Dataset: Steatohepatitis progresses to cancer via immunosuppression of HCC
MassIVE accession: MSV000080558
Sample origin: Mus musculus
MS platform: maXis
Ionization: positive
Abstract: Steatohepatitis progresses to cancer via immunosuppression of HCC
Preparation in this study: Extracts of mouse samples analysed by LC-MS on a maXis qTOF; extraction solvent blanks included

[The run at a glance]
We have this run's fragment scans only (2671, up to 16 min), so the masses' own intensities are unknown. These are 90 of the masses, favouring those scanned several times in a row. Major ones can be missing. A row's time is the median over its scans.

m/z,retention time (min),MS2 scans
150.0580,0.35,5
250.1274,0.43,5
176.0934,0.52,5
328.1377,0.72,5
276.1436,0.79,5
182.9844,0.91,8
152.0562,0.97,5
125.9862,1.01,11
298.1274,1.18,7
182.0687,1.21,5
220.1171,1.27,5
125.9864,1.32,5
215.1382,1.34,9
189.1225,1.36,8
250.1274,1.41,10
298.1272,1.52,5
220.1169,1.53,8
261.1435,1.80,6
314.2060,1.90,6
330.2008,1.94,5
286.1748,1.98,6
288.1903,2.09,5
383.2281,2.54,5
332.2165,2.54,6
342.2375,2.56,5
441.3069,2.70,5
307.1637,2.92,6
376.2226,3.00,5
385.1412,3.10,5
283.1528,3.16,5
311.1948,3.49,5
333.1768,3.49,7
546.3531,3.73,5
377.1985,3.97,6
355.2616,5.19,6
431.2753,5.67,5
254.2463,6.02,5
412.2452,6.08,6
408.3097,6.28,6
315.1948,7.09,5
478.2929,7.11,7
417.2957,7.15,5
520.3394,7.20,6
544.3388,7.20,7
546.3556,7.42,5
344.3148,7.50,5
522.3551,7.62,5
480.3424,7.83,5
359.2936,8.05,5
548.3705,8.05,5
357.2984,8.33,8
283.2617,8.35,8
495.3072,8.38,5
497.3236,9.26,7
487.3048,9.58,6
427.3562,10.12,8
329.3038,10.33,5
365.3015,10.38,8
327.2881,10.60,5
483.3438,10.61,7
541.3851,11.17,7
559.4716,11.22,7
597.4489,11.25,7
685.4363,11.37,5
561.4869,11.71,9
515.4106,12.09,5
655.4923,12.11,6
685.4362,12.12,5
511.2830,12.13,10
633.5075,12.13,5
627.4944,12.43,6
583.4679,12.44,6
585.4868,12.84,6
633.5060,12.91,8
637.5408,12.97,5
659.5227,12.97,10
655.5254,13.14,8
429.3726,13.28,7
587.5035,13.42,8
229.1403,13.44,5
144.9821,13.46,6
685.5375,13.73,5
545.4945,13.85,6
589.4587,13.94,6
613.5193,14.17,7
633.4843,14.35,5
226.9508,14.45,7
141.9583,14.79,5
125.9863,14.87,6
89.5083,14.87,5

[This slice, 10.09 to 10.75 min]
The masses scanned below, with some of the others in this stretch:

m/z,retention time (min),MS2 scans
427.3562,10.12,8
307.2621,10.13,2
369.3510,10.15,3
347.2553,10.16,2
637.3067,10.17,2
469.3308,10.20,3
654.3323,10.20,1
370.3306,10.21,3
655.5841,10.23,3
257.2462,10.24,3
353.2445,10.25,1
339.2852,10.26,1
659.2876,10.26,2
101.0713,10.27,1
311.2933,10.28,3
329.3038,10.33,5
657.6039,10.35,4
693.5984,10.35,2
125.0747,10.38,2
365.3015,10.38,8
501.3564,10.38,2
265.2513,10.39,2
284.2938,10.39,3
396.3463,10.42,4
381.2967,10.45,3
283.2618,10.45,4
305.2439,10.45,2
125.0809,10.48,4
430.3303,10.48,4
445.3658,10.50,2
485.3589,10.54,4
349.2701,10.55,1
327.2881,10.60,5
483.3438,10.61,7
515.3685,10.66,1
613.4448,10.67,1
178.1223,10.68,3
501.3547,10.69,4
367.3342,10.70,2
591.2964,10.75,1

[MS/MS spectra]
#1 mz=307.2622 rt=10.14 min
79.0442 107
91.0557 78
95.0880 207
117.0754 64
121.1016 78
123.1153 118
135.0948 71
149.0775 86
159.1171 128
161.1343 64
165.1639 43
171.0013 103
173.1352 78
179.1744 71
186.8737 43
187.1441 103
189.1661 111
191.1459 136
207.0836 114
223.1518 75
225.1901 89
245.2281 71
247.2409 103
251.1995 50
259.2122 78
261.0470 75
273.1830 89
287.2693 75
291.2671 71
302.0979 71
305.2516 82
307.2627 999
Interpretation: Composition C20H35O2+; not identified further. A better scan would help confirm this.

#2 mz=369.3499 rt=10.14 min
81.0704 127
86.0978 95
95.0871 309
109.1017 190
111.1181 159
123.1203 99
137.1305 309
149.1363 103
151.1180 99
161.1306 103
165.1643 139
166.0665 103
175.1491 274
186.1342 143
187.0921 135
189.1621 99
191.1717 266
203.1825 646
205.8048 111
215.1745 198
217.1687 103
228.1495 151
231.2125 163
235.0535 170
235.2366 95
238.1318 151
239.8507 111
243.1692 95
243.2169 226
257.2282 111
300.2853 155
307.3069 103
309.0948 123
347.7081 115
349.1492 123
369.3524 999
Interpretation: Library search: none. No formula scored well. Low-mass fragments fit 165.1643 C12H21+, 111.1181 C8H15+, 109.1017 C8H13+, 86.0978 C5H12N+, 81.0704 C6H9+.

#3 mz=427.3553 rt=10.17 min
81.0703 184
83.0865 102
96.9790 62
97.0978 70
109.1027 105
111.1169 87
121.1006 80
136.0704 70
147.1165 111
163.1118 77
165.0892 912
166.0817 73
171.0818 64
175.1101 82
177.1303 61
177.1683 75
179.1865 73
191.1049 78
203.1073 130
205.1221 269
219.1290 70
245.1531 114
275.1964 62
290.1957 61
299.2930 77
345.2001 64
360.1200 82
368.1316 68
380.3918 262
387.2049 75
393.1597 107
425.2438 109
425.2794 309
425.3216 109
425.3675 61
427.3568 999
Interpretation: Tentative composition C29H47O2+. Class: Prenol lipids.
Annotated peaks: 427.3568: precursor; 299.2930: C19H39O2+; 245.1531: C16H21O2+; 205.1221: C13H17O2+; 203.1073: C13H15O2+; 191.1049: C12H15O2+; 175.1101: C12H15O+; 171.0818: C12H11O+; 165.0892: C10H13O2+; 163.1118: C11H15O+; 147.1165: C11H15+; 121.1006: C9H13+; 111.1169: C8H15+; 83.0865: C6H11+; 81.0703: C6H9+

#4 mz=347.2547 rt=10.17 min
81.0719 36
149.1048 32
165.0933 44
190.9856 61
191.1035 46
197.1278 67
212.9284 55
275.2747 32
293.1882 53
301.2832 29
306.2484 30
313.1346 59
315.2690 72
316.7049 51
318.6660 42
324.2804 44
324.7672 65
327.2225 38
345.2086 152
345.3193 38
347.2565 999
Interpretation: Tentative composition C20H36NaO3+. A better scan would help confirm this.

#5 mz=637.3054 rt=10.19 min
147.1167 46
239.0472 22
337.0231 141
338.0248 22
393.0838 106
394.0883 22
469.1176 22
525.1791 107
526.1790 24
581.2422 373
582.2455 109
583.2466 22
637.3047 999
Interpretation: Tentative composition C33H51O8P2+.
Annotated peaks: 637.3047: precursor; 581.2422: C29H43O8P2+; 525.1791: C25H35O8P2+; 469.1176: C21H27O8P2+; 393.0838: C15H23O8P2+; 147.1167: C11H15+

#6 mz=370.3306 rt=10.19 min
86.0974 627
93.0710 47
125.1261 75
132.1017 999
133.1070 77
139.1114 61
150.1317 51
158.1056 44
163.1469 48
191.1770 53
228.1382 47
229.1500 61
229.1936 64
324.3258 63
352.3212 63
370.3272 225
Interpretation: Ion C22H44NO3+, likely [M+H]+ of C22H43NO3; structure open. Class: Carboxylic acids and derivatives.
Annotated peaks: 370.3272: precursor; 352.3212: C22H42NO2+; 324.3258: C21H42NO+; 191.1770: C14H23+; 163.1469: C12H19+; 139.1114: C9H15O+; 132.1017: C6H14NO2+; 93.0710: C7H9+; 86.0974: C5H12N+
Candidates for C22H43NO3 [M+H]+, with the chance of each: Leu-C16:0, CCCCCCCCCCCCCCCC(=O)NC(CC(C)C)C(=O)O (0.37); N-Palmitoyl isoleucine, CCCCCCCCCCCCCCCC(=O)NC(C(=O)O)C(C)CC (0.15); none of these (0.48)

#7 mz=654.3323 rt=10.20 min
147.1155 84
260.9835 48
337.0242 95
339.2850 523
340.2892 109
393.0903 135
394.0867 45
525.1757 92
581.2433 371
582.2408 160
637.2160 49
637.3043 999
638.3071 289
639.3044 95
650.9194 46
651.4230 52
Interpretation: Tentative composition C33H54NO8P2+.
Annotated peaks: 637.3043: C33H51O8P2+; 582.2408: C28H42NO8P2+; 581.2433: C29H43O8P2+; 525.1757: C25H35O8P2+; 339.2850: C21H39O3+; 260.9835: C12H7O3P2+; 147.1155: C11H15+
Candidates for C33H50O8P2 [M+NH4]+, with the chance of each: CC(C)(C)c1ccc(OP2(=O)OCC3(CO2)COP(=O)(Oc2ccc(C(C)(C)C)cc2C(C)(C)C)OC3)c(C(C)(C)C)c1 (0.27); CC(C)(C)c1cccc(C(C)(C)C)c1OP1(=O)OCC2(CO1)COP(=O)(Oc1c(C(C)(C)C)cccc1C(C)(C)C)OC2 (in silico) (0.03); none of these (0.70)

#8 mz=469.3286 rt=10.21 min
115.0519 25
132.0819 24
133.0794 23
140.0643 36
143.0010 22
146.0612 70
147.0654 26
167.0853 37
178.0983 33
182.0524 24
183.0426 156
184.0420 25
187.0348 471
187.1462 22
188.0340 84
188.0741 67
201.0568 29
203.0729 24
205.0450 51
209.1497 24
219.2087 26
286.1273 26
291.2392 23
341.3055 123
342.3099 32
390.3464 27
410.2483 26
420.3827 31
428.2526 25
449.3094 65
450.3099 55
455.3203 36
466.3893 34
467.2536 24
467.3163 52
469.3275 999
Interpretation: Tentative composition C30H45O4+. A better scan would help confirm this.

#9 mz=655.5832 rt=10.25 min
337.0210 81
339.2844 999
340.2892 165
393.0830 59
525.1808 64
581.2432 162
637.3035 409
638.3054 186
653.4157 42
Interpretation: Composition C38H80NaO6+; not identified further.
Annotated peaks: 339.2844: C19H40NaO3+

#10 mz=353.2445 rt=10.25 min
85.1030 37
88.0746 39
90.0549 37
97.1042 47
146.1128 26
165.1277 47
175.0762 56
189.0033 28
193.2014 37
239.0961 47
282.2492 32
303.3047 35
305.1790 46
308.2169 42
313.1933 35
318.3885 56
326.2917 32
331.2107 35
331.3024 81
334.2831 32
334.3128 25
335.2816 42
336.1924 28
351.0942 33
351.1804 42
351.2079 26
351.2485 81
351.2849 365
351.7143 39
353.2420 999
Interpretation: Composition C22H34NaO2+; not identified further. Another ion of the same compound would help confirm this.

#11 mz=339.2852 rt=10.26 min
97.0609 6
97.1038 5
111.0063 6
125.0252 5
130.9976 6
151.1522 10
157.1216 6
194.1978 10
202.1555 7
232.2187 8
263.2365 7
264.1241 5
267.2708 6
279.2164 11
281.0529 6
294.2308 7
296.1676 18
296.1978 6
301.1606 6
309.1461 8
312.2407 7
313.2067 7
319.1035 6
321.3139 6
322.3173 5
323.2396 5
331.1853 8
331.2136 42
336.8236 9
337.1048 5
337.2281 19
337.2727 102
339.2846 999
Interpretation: Tentative composition C21H39O3+. A better scan would help confirm this.

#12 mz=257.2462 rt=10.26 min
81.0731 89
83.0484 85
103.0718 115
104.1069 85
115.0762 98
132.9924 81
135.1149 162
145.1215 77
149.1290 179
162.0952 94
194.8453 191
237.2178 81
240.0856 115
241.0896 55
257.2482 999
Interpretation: Composition C16H33O2+; not identified further. A better scan would help confirm this.

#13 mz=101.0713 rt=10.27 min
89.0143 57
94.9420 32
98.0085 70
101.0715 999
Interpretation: Tentative composition C4H9N2O+.

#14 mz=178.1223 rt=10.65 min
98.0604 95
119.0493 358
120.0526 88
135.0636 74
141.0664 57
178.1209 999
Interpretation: Ion C11H16NO+, likely [M+H]+ of C11H15NO; structure open.
Annotated peaks: 178.1209: precursor; 119.0493: C8H7O+; 98.0604: C5H8NO+

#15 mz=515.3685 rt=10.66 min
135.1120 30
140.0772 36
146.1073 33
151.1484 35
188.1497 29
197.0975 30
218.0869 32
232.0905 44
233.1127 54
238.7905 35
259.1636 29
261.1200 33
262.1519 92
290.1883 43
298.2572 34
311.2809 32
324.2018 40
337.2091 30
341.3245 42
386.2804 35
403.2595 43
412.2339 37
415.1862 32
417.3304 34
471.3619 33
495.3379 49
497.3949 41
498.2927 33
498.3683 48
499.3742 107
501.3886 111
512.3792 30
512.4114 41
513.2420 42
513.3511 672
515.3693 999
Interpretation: Tentative composition C30H52NaO5+. A better scan would help confirm this.

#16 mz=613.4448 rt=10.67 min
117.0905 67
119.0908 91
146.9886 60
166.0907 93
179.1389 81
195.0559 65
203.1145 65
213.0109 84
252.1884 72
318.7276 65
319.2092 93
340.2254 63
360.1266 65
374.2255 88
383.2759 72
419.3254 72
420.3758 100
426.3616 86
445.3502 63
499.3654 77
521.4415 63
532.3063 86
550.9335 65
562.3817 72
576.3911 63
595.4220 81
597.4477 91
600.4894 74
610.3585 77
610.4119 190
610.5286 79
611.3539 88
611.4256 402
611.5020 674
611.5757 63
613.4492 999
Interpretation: Tentative composition C38H61O6+. A better scan would help confirm this.

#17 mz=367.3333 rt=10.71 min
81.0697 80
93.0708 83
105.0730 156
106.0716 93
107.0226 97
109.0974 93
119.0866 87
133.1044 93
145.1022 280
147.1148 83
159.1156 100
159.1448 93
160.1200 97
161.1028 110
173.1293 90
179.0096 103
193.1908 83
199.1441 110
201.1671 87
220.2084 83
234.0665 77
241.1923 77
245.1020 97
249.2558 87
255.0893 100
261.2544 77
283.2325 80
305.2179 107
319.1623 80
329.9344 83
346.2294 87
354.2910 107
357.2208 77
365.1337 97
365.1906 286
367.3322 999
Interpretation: Tentative composition C27H43+. A better scan would help confirm this.

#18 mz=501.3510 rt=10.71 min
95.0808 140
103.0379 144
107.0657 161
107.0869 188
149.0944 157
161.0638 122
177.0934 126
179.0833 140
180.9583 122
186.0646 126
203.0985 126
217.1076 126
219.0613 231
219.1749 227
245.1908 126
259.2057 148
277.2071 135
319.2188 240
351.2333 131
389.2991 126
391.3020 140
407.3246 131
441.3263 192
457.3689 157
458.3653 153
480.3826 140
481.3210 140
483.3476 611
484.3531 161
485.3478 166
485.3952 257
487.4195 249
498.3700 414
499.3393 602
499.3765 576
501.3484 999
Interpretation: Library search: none. No formula scored well. Precursor loses C2H4O2 to 441.3263. Low-mass fragments fit 107.0869 C8H11+, 103.0379 C4H7O3+.

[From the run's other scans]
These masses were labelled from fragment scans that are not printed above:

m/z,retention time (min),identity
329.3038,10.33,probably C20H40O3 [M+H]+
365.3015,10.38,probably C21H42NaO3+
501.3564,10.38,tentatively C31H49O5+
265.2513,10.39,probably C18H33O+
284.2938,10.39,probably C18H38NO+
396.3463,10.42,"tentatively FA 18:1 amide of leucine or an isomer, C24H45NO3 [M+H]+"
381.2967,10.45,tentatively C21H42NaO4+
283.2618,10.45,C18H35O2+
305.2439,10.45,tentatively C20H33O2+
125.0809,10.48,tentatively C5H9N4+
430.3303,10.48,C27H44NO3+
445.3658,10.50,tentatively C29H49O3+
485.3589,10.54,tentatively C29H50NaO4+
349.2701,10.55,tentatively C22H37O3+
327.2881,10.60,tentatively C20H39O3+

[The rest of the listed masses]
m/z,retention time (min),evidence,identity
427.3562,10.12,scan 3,tentatively C29H47O2+
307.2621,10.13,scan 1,probably C20H35O2+
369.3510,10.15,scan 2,unknown
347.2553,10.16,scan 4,tentatively C20H36NaO3+
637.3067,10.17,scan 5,tentatively C33H51O8P2+
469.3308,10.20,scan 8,tentatively C30H45O4+
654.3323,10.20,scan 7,tentatively C33H54NO8P2+
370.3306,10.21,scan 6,probably C22H43NO3 [M+H]+
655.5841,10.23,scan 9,C38H80NaO6+
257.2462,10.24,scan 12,probably C16H33O2+
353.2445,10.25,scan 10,probably C22H34NaO2+
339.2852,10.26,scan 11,tentatively C21H39O3+
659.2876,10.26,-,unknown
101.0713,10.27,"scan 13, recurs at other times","tentatively C4H9N2O+ (perhaps background, or a peak's tail)"
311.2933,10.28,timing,probably [M+H-H2O]+ of the molecule that gives 329.3038 (C20H40O3)
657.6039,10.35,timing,probably [2M+H]+ of the molecule that gives 329.3038 (C20H40O3)
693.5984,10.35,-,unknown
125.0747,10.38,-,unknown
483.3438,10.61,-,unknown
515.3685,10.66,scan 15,tentatively C30H52NaO5+
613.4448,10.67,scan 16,tentatively C38H61O6+
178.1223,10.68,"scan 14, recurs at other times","probably C11H15NO [M+H]+ (perhaps background, or a peak's tail)"
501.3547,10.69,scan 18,unknown
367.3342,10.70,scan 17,tentatively C27H43+
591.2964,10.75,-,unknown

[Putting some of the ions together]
- At 10.33 min, 3 masses probably come from one molecule, C20H40O3: 329.3038 [M+H]+, 311.2933 [M+H-H2O]+ and 657.6039 [2M+H]+.